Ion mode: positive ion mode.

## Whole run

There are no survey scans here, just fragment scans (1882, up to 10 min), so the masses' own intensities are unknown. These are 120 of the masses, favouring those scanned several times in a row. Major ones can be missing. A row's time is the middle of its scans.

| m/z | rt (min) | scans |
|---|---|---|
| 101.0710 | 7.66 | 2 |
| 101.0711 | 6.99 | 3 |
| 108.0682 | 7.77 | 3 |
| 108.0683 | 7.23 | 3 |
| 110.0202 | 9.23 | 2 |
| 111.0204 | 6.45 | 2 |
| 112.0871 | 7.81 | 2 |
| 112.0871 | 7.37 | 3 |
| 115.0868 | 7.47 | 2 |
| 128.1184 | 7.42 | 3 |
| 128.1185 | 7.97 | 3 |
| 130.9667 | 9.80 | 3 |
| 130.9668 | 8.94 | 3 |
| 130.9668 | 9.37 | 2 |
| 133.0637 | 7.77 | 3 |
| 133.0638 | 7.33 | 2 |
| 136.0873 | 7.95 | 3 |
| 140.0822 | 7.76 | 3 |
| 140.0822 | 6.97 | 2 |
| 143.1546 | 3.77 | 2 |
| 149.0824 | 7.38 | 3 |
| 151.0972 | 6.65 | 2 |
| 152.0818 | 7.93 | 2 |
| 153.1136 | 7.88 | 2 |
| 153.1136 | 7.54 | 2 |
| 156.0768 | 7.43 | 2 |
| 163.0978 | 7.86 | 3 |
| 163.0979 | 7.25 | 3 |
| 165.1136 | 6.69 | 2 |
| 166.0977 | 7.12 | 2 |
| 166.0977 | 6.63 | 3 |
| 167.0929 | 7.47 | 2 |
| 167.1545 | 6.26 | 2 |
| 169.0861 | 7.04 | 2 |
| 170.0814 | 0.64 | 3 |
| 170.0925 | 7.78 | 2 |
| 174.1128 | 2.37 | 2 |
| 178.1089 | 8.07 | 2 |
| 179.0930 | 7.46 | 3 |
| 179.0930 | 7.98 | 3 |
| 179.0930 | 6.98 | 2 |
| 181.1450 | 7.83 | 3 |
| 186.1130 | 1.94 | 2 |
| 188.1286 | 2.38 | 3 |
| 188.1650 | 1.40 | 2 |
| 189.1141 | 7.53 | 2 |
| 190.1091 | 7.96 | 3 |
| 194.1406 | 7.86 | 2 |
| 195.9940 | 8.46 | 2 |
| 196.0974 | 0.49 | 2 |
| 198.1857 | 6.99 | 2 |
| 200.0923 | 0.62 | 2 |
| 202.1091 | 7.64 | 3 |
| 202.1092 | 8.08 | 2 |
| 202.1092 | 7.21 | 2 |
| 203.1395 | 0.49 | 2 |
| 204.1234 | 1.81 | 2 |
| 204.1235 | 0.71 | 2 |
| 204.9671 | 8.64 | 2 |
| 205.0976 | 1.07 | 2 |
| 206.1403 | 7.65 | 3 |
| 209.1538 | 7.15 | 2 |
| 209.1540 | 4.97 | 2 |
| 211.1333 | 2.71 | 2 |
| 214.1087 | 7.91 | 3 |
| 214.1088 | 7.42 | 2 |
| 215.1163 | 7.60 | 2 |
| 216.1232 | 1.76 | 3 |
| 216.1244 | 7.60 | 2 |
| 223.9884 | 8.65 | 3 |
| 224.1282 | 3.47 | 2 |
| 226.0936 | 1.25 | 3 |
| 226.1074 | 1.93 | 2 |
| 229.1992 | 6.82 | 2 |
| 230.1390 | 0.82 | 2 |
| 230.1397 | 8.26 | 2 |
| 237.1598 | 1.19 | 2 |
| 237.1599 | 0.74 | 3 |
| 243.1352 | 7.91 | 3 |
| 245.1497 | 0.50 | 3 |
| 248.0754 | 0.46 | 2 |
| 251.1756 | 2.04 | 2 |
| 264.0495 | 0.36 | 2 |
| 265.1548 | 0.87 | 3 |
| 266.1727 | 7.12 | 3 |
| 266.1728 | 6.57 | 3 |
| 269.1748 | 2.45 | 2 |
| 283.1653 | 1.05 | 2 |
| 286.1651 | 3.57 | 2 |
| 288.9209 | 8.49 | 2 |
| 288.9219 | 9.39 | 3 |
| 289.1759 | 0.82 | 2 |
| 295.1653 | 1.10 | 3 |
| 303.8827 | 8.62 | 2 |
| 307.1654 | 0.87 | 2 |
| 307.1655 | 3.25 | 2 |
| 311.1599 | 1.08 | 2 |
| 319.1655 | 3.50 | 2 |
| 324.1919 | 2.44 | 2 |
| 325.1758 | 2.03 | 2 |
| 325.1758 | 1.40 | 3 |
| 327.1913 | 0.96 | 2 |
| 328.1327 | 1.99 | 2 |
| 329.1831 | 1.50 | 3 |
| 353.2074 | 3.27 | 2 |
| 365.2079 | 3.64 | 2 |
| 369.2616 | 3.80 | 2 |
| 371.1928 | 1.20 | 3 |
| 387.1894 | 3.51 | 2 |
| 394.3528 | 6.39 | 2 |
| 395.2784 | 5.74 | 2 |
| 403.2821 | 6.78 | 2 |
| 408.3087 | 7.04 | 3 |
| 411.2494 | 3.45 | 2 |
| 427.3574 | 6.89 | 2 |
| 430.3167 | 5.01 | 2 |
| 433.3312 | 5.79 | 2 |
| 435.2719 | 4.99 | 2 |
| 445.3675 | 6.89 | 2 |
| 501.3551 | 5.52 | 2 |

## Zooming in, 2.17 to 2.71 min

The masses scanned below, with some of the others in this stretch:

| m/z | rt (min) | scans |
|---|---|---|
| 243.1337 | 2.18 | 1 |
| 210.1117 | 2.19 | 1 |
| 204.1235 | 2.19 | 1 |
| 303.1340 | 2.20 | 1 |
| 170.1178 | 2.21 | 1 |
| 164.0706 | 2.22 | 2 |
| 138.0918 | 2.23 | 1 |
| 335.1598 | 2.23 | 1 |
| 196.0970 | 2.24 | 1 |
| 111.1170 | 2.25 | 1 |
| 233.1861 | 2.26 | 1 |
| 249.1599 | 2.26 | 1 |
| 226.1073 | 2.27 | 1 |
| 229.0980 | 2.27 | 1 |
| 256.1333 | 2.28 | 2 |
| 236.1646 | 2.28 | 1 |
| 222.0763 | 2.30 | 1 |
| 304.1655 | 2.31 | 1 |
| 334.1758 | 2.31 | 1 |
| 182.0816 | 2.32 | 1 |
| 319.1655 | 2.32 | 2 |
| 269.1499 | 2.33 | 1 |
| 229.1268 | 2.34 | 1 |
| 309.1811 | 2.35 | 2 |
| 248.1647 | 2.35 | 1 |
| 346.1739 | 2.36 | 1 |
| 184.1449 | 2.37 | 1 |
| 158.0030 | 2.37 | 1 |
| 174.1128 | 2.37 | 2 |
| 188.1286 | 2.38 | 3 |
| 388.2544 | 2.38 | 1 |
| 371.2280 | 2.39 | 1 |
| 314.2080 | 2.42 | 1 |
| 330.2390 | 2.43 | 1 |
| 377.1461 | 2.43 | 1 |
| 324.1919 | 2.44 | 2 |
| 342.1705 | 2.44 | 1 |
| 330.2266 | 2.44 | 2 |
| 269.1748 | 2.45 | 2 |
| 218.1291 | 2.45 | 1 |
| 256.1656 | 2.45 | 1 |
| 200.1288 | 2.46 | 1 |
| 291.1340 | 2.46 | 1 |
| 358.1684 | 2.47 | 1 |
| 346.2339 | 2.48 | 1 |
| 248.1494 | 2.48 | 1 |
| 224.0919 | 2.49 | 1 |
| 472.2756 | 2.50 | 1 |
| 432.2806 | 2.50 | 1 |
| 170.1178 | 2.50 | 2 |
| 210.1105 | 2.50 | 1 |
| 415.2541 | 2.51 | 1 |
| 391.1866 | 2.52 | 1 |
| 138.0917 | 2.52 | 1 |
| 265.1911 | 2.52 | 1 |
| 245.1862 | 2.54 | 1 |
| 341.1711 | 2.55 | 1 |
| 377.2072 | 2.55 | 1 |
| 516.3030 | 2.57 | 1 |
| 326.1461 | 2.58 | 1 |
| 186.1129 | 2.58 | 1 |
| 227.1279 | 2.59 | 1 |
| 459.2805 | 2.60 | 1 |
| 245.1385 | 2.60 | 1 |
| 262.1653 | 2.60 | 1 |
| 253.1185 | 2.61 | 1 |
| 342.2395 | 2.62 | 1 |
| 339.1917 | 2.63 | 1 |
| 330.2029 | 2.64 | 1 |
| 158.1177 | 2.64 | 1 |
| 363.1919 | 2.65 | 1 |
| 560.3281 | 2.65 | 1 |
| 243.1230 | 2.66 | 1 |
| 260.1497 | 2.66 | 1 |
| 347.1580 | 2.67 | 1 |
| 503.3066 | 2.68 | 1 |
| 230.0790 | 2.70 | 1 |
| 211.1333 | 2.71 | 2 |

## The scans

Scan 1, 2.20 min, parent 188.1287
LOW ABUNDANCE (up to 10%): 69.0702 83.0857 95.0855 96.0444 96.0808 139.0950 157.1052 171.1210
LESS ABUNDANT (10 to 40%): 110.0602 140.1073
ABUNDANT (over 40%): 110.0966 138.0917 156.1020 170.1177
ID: Ion formula C9H18NO3+; adduct and structure open.
Peak formulas, by exact mass:
  69.0702 C5H9+
  83.0857 C6H11+
  95.0855 C7H11+
  96.0444 C5H6NO+
  96.0808 C6H10N+
  110.0602 C6H8NO+
  110.0966 C7H12N+
  138.0917 C8H12NO+
  140.1073 C8H14NO+
  156.1020 C8H14NO2+
  170.1177 C9H16NO2+

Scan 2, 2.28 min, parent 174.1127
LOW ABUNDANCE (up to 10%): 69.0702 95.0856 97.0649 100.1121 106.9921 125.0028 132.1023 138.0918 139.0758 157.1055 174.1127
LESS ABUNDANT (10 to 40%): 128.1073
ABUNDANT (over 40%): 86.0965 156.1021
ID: C8H16NO3+; most likely C8H15NO3 as [M+H]+. No structure assigned.
Peak formulas, by exact mass:
  69.0702 C5H9+
  86.0965 C5H12N+
  95.0856 C7H11+
  97.0649 C6H9O+
  100.1121 C6H14N+
  128.1073 C7H14NO+
  132.1023 C6H14NO2+
  138.0918 C8H12NO+
  139.0758 C8H11O2+
  156.1021 C8H14NO2+
  174.1127 C8H16NO3+ (precursor)
Structure candidates for C8H15NO3 [M+H]+, most likely first:
  0.08 N-acetyl-l-leucine, CC(=O)NC(CC(C)C)C(=O)O
  0.04 acetyl (2S,3S)-2-amino-3-methylpentanoate, CCC(C)C(N)C(=O)OC(C)=O
  0.04 N-Acetyl-allo-isoleucine, CCC(C)C(NC(C)=O)C(=O)O
  0.03 N-acetyl-d-norleucine, CCCCC(NC(C)=O)C(=O)O
  0.81 other

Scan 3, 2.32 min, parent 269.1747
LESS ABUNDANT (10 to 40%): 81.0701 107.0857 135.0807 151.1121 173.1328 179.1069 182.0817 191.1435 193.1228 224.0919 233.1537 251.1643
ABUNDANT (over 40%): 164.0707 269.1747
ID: C15H25O4+; most likely C15H24O4 as [M+H]+. No structure assigned.
Peak formulas, by exact mass:
  81.0701 C6H9+
  107.0857 C8H11+
  135.0807 C9H11O+
  151.1121 C10H15O+
  173.1328 C13H17+
  179.1069 C11H15O2+
  191.1435 C13H19O+
  193.1228 C12H17O2+
  233.1537 C15H21O2+
  251.1643 C15H23O3+
  269.1747 C15H25O4+ (precursor)
Structure candidates for C15H24O4 [M+H]+, most likely first:
  0.10 Deoxydihydro-artemisinin, CC1CCC2C(C)C(O)OC3OC4(C)CCC1C32O4
  0.03 CC1CCC2C(C)COC3OC4(C)CCC1C32OO4
  0.87 other

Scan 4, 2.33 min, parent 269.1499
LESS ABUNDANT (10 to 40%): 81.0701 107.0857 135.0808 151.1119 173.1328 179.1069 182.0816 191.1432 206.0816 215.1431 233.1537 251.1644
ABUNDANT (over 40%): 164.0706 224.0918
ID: C13H21N2O4+; most likely C13H17NO4 as [M+NH4]+. No structure assigned.
Peak formulas, by exact mass:
  81.0701 C6H9+
  107.0857 C8H11+
  135.0808 C9H11O+
  151.1119 C10H15O+
  164.0706 C9H10NO2+
  179.1069 C11H15O2+
  182.0816 C9H12NO3+
  206.0816 C11H12NO3+
  224.0918 C11H14NO4+

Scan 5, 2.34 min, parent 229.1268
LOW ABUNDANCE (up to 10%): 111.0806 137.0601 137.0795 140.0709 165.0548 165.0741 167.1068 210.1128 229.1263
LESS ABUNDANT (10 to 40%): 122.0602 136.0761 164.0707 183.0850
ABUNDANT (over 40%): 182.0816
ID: C11H18NO4+; most likely C11H17NO4 as [M+H]+. No structure assigned. The selected precursor is its M+1 isotope peak.

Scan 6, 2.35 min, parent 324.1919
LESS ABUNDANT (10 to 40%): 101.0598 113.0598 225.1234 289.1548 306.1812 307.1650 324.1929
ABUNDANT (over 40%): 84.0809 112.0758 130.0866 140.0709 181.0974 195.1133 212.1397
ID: C16H26N3O4+; most likely C16H25N3O4 as [M+H]+. No structure assigned. Likely class: Carboxylic acids and derivatives. A better scan would help confirm this.
Peak formulas, by exact mass:
  84.0809 C5H10N+
  101.0598 C5H9O2+
  112.0758 C6H10NO+
  113.0598 C6H9O2+
  130.0866 C6H12NO2+
  140.0709 C7H10NO2+
  181.0974 C9H13N2O2+
  195.1133 C10H15N2O2+
  212.1397 C10H18N3O2+
  225.1234 C11H17N2O3+
  289.1548 C16H21N2O3+
  306.1812 C16H24N3O3+
  307.1650 C16H23N2O4+
  324.1929 C16H26N3O4+ (precursor)

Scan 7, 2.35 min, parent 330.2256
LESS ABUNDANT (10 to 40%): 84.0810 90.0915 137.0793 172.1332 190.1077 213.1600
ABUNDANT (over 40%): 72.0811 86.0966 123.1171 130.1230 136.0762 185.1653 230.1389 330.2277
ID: Fragments with one fitting formula: 130.1230 C7H16NO+, 123.1171 C9H15+, 90.0915 C4H12NO+, 86.0966 C5H12N+, 84.0810 C5H10N+, 72.0811 C4H10N+. Often a marker: 86.0966 (leucine or isoleucine immonium), 84.0810 (lysine or pipecolate immonium); isomers are possible. Formula: undetermined. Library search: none.

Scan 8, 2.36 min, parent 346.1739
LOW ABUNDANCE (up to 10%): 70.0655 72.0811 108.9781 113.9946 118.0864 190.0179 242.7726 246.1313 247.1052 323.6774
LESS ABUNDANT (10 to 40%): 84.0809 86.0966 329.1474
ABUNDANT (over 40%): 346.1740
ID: Comes out with scan 6, and the two masses fit one molecule, C16H25N3O4, as [M+H]+ there and [M+Na]+ here. So this ion is probably C16H25N3NaO4+.
Peak formulas, by exact mass:
  70.0655 C4H8N+
  72.0811 C4H10N+
  84.0809 C5H10N+
  86.0966 C5H12N+
  118.0864 C5H12NO2+
  247.1052 C11H16N2NaO3+
  329.1474 C16H22N2NaO4+
  346.1740 C16H25N3NaO4+ (precursor)

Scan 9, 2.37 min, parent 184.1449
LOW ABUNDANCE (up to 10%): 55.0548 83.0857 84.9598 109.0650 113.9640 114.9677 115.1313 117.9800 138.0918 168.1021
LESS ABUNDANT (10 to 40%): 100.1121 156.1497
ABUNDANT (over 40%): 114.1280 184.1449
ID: Tentative composition C9H18N3O+.
Peak formulas, by exact mass:
  83.0857 C6H11+
  100.1121 C6H14N+
  114.1280 C7H16N+
  156.1497 C8H18N3+
  184.1449 C9H18N3O+ (precursor)
Structure candidates for C9H17N3O [M+H]+, most likely first:
  0.12 CCCCCC1C(=O)N=C(N)N1C (in silico)
  0.88 other

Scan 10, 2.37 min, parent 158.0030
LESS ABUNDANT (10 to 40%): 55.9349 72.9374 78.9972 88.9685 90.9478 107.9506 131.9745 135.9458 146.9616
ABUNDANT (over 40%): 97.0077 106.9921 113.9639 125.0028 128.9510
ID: Reads as iron adduct ion (FeC5H10O2+). A better scan would help confirm this.

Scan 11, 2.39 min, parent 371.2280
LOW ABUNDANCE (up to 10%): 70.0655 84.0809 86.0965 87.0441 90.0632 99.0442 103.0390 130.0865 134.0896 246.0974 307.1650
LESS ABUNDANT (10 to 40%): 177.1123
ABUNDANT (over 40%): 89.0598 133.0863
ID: Likely Octaethylene glycol, OCCOCCOCCOCCOCCOCCOCCOCCO (C16H34O9, [M+H]+). Likely class: Organooxygen compounds.
Peak formulas, by exact mass:
  87.0441 C4H7O2+
  89.0598 C4H9O2+ (*CCOCCO)
  103.0390 C4H7O3+
  133.0863 C6H13O3+ (*CCOCCOCCO)
  177.1123 C8H17O4+ (*CCOCCOCCOCCO)
Structure candidates for C16H34O9 [M+H]+, most likely first:
  0.89 Octaethylene glycol, OCCOCCOCCOCCOCCOCCOCCOCCO
  0.11 other

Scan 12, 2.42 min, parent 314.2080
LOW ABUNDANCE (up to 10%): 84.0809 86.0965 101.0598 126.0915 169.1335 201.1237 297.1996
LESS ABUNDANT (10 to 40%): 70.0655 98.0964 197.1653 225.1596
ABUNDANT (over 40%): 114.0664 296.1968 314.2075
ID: Tentative composition C15H28N3O4+.
Peak formulas, by exact mass:
  70.0655 C4H8N+
  84.0809 C5H10N+
  86.0965 C5H12N+
  98.0964 C6H12N+
  101.0598 C5H9O2+
  114.0664 C4H8N3O+
  126.0915 C7H12NO+
  169.1335 C9H17N2O+
  197.1653 C11H21N2O+
  201.1237 C9H17N2O3+
  225.1596 C12H21N2O2+
  296.1968 C15H26N3O3+
  314.2075 C15H28N3O4+ (precursor)

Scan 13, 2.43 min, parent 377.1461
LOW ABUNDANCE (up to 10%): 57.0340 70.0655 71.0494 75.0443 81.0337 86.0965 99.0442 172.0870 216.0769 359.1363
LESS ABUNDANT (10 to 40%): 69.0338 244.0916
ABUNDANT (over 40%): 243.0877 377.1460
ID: C17H20N4O6, [M+H]+: Riboflavin or an isomer (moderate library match). Cc1cc2nc3c(O)nc(=O)nc-3n(CC(O)C(O)C(O)CO)c2cc1C. Class: Organoheterocyclic compounds > Pteridines and derivatives.
Peak formulas, by exact mass:
  57.0340 C3H5O+
  69.0338 C4H5O+
  71.0494 C4H7O+
  75.0443 C3H7O2+
  81.0337 C5H5O+
  99.0442 C5H7O2+
  172.0870 C10H10N3+
  216.0769 C11H10N3O2+
  359.1363 C17H19N4O5+
  377.1460 C17H21N4O6+ (precursor)

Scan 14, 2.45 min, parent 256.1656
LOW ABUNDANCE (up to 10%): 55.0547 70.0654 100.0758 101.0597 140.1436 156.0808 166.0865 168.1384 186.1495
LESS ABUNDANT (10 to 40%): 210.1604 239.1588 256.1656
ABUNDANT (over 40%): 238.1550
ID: C12H22N3O3+; most likely C12H21N3O3 as [M+H]+. No structure assigned. Likely class: Carboxylic acids and derivatives.
Peak formulas, by exact mass:
  156.0808 C11H10N+
  210.1604 C11H20N3O+
  238.1550 C12H20N3O2+
  256.1656 C12H22N3O3+ (precursor)

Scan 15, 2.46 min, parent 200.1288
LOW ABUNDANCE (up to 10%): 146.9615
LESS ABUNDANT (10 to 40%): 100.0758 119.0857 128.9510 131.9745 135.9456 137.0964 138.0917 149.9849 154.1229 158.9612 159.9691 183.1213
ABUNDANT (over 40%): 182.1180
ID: Neutral losses: H2O to 182.1180, CH2O2 to 154.1229. Candidate ion formulas, none certain: C10H18NO3+, score 0.79. Top candidate: [M+H]+ of C10H17NO3. Under C10H18NO3+: fragment formulas: 182.1180 C10H16NO2+, 154.1229 C9H16NO+, 138.0917 C8H12NO+, 137.0964 C9H13O+, 119.0857 C9H11+, 100.0758 C5H10NO+. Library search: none.

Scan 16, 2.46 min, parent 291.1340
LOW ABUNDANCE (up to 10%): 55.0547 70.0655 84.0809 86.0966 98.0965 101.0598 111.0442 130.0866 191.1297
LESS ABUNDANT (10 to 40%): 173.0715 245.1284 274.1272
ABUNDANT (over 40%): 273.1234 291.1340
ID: Ion formula C15H19N2O4+; adduct and structure open.
Peak formulas, by exact mass:
  55.0547 C4H7+
  70.0655 C4H8N+
  84.0809 C5H10N+
  86.0966 C5H12N+
  98.0965 C6H12N+
  101.0598 C5H9O2+
  111.0442 C6H7O2+
  130.0866 C6H12NO2+
  173.0715 C10H9N2O+
  245.1284 C14H17N2O2+
  273.1234 C15H17N2O3+
  291.1340 C15H19N2O4+ (precursor)

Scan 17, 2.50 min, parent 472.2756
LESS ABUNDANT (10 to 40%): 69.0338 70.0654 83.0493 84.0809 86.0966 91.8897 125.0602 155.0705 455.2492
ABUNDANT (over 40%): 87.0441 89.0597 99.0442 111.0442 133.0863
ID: Ion formula C20H42NO11+; adduct and structure open.
Peak formulas, by exact mass:
  69.0338 C4H5O+
  83.0493 C5H7O+
  87.0441 C4H7O2+
  89.0597 C4H9O2+
  99.0442 C5H7O2+
  111.0442 C6H7O2+
  125.0602 C7H9O2+
  133.0863 C6H13O3+
  155.0705 C8H11O3+
  455.2492 C20H39O11+

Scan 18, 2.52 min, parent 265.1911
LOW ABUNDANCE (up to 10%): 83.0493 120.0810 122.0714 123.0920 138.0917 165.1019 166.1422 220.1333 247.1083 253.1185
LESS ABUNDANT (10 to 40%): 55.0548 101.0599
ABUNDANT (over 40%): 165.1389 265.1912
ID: Tentative composition C15H25N2O2+.
Peak formulas, by exact mass:
  55.0548 C4H7+
  83.0493 C5H7O+
  101.0599 C5H9O2+
  120.0810 C8H10N+
  123.0920 C7H11N2+
  138.0917 C8H12NO+
  165.1019 C9H13N2O+
  165.1389 C10H17N2+
  220.1333 C13H18NO2+
  265.1912 C15H25N2O2+ (precursor)

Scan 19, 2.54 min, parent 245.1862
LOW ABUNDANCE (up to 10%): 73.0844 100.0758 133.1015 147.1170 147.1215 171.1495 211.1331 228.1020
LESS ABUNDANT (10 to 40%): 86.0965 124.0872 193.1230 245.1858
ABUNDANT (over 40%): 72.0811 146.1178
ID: C12H25N2O3+; most likely C12H24N2O3 as [M+H]+. No structure assigned. Likely class: Carboxylic acids and derivatives.
Peak formulas, by exact mass:
  72.0811 C4H10N+
  86.0965 C5H12N+
  100.0758 C5H10NO+
  133.1015 C10H13+
  146.1178 C7H16NO2+
  147.1170 C11H15+
  171.1495 C9H19N2O+
  245.1858 C12H25N2O3+ (precursor)
Structure candidates for C12H24N2O3 [M+H]+, most likely first:
  0.17 COC(=O)C(CC(C)C)NC(=O)C(N)C(C)C
  0.83 other

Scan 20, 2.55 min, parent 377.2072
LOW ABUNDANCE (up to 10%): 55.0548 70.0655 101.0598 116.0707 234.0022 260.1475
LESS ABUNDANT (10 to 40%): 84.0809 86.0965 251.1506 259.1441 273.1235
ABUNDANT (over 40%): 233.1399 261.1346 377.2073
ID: Tentative composition C20H29N2O5+. Another ion of the same compound would help confirm this.

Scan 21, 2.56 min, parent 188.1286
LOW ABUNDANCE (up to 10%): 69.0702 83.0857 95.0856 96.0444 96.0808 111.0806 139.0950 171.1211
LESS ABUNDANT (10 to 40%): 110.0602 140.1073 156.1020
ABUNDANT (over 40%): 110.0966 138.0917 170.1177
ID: C9H18NO3+; most likely C9H17NO3 as [M+H]+. No structure assigned.
Peak formulas, by exact mass:
  69.0702 C5H9+
  83.0857 C6H11+
  95.0856 C7H11+
  96.0444 C5H6NO+
  96.0808 C6H10N+
  110.0602 C6H8NO+
  110.0966 C7H12N+
  111.0806 C7H11O+
  138.0917 C8H12NO+
  140.1073 C8H14NO+
  156.1020 C8H14NO2+
  170.1177 C9H16NO2+

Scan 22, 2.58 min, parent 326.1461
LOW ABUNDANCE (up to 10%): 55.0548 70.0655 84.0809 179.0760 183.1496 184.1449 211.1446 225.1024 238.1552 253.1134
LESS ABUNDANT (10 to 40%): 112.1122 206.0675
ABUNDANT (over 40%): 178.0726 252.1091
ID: Fragments with one fitting formula: 112.1122 C7H14N+. Formula: undetermined. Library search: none.

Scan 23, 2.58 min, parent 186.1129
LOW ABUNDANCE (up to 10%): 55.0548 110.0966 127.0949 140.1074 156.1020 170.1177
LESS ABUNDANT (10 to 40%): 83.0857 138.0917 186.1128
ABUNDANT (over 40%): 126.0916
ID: Ion formula C9H16NO3+; adduct and structure open.
Peak formulas, by exact mass:
  55.0548 C4H7+
  83.0857 C6H11+
  110.0966 C7H12N+
  126.0916 C7H12NO+
  138.0917 C8H12NO+
  156.1020 C8H14NO2+
  186.1128 C9H16NO3+ (precursor)

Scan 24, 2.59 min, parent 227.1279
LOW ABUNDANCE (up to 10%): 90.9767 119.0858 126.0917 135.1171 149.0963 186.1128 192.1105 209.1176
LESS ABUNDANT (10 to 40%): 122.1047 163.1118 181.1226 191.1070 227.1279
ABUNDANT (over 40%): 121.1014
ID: Ion formula C12H19O4+; adduct and structure open.
Peak formulas, by exact mass:
  119.0858 C9H11+
  121.1014 C9H13+
  135.1171 C10H15+
  149.0963 C10H13O+
  163.1118 C11H15O+
  181.1226 C11H17O2+
  191.1070 C12H15O2+
  209.1176 C12H17O3+
  227.1279 C12H19O4+ (precursor)

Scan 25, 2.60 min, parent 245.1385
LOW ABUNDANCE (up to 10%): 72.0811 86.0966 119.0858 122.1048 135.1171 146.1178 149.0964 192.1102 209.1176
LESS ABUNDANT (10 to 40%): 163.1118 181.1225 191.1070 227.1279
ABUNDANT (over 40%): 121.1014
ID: C12H21O5+; most likely C12H20O5 as [M+H]+. No structure assigned.
Peak formulas, by exact mass:
  119.0858 C9H11+
  121.1014 C9H13+
  149.0964 C10H13O+
  163.1118 C11H15O+
  181.1225 C11H17O2+
  191.1070 C12H15O2+
  209.1176 C12H17O3+
  227.1279 C12H19O4+

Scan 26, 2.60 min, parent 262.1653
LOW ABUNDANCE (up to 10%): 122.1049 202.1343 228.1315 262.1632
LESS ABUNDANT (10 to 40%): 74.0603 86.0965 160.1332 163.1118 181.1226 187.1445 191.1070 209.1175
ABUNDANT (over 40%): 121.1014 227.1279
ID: Elutes with scan 25, and together they fit one molecule, C12H20O5, as [M+H]+ there and [M+NH4]+ here. The ion is then C12H24NO5+.
Peak formulas, by exact mass:
  121.1014 C9H13+
  160.1332 C8H18NO2+
  163.1118 C11H15O+
  181.1226 C11H17O2+
  191.1070 C12H15O2+
  209.1175 C12H17O3+
  227.1279 C12H19O4+
  262.1632 C12H24NO5+ (precursor)

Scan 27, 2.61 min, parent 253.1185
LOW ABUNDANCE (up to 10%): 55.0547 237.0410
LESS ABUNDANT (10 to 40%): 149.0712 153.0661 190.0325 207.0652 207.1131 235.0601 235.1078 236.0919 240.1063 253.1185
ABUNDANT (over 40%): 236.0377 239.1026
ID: C12H17N2O4+; most likely C12H16N2O4 as [M+H]+. No structure assigned.
Peak formulas, by exact mass:
  55.0547 C4H7+
  149.0712 C8H9N2O+
  153.0661 C7H9N2O2+
  207.0652 C11H11O4+
  207.1131 C11H15N2O2+
  235.1078 C12H15N2O3+
  236.0919 C12H14NO4+
  239.1026 C11H15N2O4+
  253.1185 C12H17N2O4+ (precursor)

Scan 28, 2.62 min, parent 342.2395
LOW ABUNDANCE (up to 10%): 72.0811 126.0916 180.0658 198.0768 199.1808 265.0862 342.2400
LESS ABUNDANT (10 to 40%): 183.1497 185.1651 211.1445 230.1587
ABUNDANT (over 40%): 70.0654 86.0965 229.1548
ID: [M+H]+ of C17H31N3O4. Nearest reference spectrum diprotin A, CCC(C)C(N)C(=O)N1CCCC1C(=O)NC(C(=O)O)C(C)CC; the fit is partial, so an isomer is as likely. Class: Organic acids and derivatives > Carboxylic acids and derivatives.
Peak formulas, by exact mass:
  70.0654 C4H8N+
  72.0811 C4H10N+
  86.0965 C5H12N+
  183.1497 C10H19N2O+
  211.1445 C11H19N2O2+
  229.1548 C11H21N2O3+
  342.2400 C17H32N3O4+ (precursor)

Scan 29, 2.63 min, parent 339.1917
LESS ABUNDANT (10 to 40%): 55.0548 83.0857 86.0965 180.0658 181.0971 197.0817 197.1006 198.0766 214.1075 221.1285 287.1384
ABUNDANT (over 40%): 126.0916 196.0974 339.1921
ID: Tentative composition C17H27N2O5+. Another ion of the same compound would help confirm this.
Peak formulas, by exact mass:
  55.0548 C4H7+
  83.0857 C6H11+
  86.0965 C5H12N+
  126.0916 C7H12NO+
  180.0658 C9H10NO3+
  181.0971 C9H13N2O2+
  196.0974 C10H14NO3+
  197.0817 C10H13O4+
  198.0766 C9H12NO4+
  214.1075 C10H16NO4+
  221.1285 C12H17N2O2+
  287.1384 C16H19N2O3+
  339.1921 C17H27N2O5+ (precursor)

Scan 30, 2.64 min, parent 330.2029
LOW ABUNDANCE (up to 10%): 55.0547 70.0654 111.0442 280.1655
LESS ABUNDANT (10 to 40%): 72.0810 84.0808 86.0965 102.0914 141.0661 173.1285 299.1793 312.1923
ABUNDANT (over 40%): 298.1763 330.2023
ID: Ion formula C15H28N3O5+; adduct and structure open.
Peak formulas, by exact mass:
  55.0547 C4H7+
  70.0654 C4H8N+
  72.0810 C4H10N+
  84.0808 C5H10N+
  86.0965 C5H12N+
  102.0914 C5H12NO+
  111.0442 C6H7O2+
  141.0661 C6H9N2O2+
  173.1285 C8H17N2O2+
  280.1655 C14H22N3O3+
  298.1763 C14H24N3O4+
  312.1923 C15H26N3O4+
  330.2023 C15H28N3O5+ (precursor)

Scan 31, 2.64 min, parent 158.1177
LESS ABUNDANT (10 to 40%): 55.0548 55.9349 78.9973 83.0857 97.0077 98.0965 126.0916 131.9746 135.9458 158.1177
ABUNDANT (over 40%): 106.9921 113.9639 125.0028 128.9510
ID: C8H16NO2+; most likely C8H15NO2 as [M+H]+. No structure assigned. Much of the strong signal is not assigned to this ion.

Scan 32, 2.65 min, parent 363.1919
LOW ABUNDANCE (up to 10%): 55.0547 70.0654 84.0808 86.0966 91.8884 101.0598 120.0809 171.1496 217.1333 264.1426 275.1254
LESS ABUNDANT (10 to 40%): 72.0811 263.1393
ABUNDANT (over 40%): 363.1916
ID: C19H27N2O5+; most likely C19H26N2O5 as [M+H]+. No structure assigned.
Peak formulas, by exact mass:
  55.0547 C4H7+
  70.0654 C4H8N+
  72.0811 C4H10N+
  84.0808 C5H10N+
  86.0966 C5H12N+
  101.0598 C5H9O2+
  120.0809 C8H10N+
  171.1496 C9H19N2O+
  217.1333 C13H17N2O+
  263.1393 C14H19N2O3+
  363.1916 C19H27N2O5+ (precursor)

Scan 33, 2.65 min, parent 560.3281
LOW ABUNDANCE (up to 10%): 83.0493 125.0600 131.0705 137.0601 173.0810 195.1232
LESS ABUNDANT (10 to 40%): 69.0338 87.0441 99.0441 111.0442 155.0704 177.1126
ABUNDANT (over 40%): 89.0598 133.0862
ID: C24H50NO13+; most likely C24H46O13 as [M+NH4]+. No structure assigned.
Peak formulas, by exact mass:
  69.0338 C4H5O+
  83.0493 C5H7O+
  87.0441 C4H7O2+
  89.0598 C4H9O2+
  99.0441 C5H7O2+
  111.0442 C6H7O2+
  125.0600 C7H9O2+
  131.0705 C6H11O3+
  133.0862 C6H13O3+
  137.0601 C8H9O2+
  155.0704 C8H11O3+
  173.0810 C8H13O4+
  177.1126 C8H17O4+
  195.1232 C8H19O5+

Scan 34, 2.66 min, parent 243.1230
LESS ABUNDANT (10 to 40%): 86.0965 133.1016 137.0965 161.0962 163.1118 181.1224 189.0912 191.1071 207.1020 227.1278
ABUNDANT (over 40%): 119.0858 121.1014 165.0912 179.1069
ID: Level 4: C12H19O5+.
Peak formulas, by exact mass:
  119.0858 C9H11+
  121.1014 C9H13+
  133.1016 C10H13+
  137.0965 C9H13O+
  161.0962 C11H13O+
  163.1118 C11H15O+
  165.0912 C10H13O2+
  179.1069 C11H15O2+
  181.1224 C11H17O2+
  189.0912 C12H13O2+
  207.1020 C12H15O3+

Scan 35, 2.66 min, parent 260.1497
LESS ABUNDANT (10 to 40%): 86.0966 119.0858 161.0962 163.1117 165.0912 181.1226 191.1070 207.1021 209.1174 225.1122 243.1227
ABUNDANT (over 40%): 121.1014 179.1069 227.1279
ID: Ion formula C12H22NO5+; adduct and structure open.
Peak formulas, by exact mass:
  119.0858 C9H11+
  121.1014 C9H13+
  161.0962 C11H13O+
  163.1117 C11H15O+
  165.0912 C10H13O2+
  179.1069 C11H15O2+
  181.1226 C11H17O2+
  207.1021 C12H15O3+
  225.1122 C12H17O4+
  243.1227 C12H19O5+

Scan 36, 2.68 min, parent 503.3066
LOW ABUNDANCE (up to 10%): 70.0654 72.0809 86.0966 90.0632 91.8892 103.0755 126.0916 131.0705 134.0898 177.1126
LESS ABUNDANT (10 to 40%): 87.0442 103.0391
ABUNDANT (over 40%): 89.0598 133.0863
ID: Level 3: C22H46O12 | [M+H]+ | undecaethylene glycol or isomer | C(CO)OCCOCCOCCOCCOCCOCCOCCOCCOCCOCCO. Compound class: Organooxygen compounds.
Peak formulas, by exact mass:
  87.0442 C4H7O2+
  89.0598 C4H9O2+
  131.0705 C6H11O3+
  133.0863 C6H13O3+
  177.1126 C8H17O4+

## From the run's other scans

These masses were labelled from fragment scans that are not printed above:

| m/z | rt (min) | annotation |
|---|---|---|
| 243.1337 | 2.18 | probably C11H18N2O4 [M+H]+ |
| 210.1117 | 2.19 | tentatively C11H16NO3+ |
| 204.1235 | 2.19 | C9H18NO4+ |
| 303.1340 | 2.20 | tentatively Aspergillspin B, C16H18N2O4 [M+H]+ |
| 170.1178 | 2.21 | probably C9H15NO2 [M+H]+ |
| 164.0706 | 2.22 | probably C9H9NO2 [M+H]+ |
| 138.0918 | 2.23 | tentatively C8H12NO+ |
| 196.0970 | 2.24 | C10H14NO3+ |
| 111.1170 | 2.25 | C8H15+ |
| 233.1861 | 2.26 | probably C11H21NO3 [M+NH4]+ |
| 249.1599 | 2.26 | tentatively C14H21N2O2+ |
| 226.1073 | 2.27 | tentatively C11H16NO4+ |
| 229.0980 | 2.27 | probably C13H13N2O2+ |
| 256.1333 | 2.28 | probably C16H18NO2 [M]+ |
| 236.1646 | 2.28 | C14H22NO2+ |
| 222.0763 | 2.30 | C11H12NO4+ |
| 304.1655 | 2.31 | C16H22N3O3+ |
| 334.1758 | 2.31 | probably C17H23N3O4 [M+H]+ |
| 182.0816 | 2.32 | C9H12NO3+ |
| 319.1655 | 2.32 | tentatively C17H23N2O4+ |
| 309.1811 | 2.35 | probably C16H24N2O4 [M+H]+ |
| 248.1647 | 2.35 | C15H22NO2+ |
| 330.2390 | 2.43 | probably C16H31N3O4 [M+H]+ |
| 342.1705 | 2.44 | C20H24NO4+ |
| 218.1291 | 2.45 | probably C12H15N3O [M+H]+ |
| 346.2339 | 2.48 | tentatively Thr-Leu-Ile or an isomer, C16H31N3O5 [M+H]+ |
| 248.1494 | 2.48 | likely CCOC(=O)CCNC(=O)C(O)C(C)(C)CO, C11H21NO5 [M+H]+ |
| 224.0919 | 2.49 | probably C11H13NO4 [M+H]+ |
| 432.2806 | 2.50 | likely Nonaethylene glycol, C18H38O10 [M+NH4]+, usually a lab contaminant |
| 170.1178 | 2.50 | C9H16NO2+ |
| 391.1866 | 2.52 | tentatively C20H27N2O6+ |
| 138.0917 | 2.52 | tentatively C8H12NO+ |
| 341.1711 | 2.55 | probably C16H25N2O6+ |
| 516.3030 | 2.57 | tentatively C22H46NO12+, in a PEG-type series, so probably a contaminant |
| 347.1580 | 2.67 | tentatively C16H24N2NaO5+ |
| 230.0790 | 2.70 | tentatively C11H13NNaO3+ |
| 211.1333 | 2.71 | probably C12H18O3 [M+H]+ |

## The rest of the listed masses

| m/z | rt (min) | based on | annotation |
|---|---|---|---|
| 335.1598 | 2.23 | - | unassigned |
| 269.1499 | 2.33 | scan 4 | probably C13H17NO4 [M+NH4]+ |
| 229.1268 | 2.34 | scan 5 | perhaps an isotope peak of C11H18NO4+ |
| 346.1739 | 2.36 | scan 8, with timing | probably [M+Na]+ of the molecule that gives 324.1919 (C16H25N3O4) |
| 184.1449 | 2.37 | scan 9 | tentatively C9H18N3O+ |
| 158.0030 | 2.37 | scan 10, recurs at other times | probably an iron adduct ion (perhaps background, or a peak's tail) |
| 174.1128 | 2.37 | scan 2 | probably C8H15NO3 [M+H]+ |
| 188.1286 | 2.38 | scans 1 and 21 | probably C9H17NO3 [M+H]+ |
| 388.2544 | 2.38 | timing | probably [M+NH4]+ of the molecule that gives 371.2280 (likely Octaethylene glycol), usually a lab contaminant |
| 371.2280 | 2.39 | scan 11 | likely Octaethylene glycol, C16H34O9 [M+H]+, usually a lab contaminant |
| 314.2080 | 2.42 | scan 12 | tentatively C15H28N3O4+ |
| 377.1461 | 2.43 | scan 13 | tentatively Riboflavin or an isomer, C17H20N4O6 [M+H]+ |
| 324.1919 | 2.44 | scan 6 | probably C16H25N3O4 [M+H]+ |
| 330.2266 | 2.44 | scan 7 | unassigned |
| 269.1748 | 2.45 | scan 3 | probably C15H24O4 [M+H]+ |
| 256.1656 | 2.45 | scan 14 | probably C12H21N3O3 [M+H]+ |
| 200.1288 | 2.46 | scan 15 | unassigned |
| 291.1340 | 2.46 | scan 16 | C15H19N2O4+ |
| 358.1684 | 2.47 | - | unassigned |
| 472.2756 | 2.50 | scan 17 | C20H42NO11+, in a PEG-type series, so probably a contaminant |
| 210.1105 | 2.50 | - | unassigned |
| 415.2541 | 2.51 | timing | probably [M+H]+ of the molecule that gives 432.2806 (likely Nonaethylene glycol), usually a lab contaminant |
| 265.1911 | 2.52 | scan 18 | tentatively C15H25N2O2+ |
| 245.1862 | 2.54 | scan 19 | probably C12H24N2O3 [M+H]+ |
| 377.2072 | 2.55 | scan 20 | tentatively C20H29N2O5+ |
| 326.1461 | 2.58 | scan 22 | unassigned |
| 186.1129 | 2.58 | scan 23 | C9H16NO3+ |
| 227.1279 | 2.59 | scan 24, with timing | probably [M+H-H2O]+ of the molecule that gives 245.1385 (C12H20O5) |
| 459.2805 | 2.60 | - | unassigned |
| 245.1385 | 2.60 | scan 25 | probably C12H20O5 [M+H]+ |
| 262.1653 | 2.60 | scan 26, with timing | probably [M+NH4]+ of the molecule that gives 245.1385 (C12H20O5) |
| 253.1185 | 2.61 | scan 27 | probably C12H16N2O4 [M+H]+ |
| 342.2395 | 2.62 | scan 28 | tentatively diprotin A or an isomer, C17H31N3O4 [M+H]+ |
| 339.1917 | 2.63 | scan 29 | tentatively C17H27N2O5+ |
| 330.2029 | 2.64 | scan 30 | C15H28N3O5+ |
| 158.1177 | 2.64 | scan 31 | probably C8H15NO2 [M+H]+ (the spectrum may be mixed) |
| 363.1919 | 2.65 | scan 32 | probably C19H26N2O5 [M+H]+ |
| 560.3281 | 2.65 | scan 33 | probably C24H46O13 [M+NH4]+, in a PEG-type series, so probably a contaminant |
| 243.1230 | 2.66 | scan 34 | C12H19O5+ |
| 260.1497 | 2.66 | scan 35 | C12H22NO5+ |
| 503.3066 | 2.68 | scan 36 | tentatively undecaethylene glycol or an isomer, C22H46O12 [M+H]+, usually a lab contaminant |

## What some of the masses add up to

- At 2.39 min, 2 masses probably come from one molecule, likely Octaethylene glycol (C16H34O9), usually a lab contaminant: 371.2280 [M+H]+ and 388.2544 [M+NH4]+.
- At 2.44 min, 2 masses probably come from one molecule, C16H25N3O4: 324.1919 [M+H]+ and 346.1739 [M+Na]+.
- At 2.50 min, 2 masses probably come from one molecule, likely Nonaethylene glycol (C18H38O10), usually a lab contaminant: 432.2806 [M+NH4]+ and 415.2541 [M+H]+.
- At 2.60 min, 3 masses probably come from one molecule, C12H20O5: 245.1385 [M+H]+, 262.1653 [M+NH4]+ and 227.1279 [M+H-H2O]+.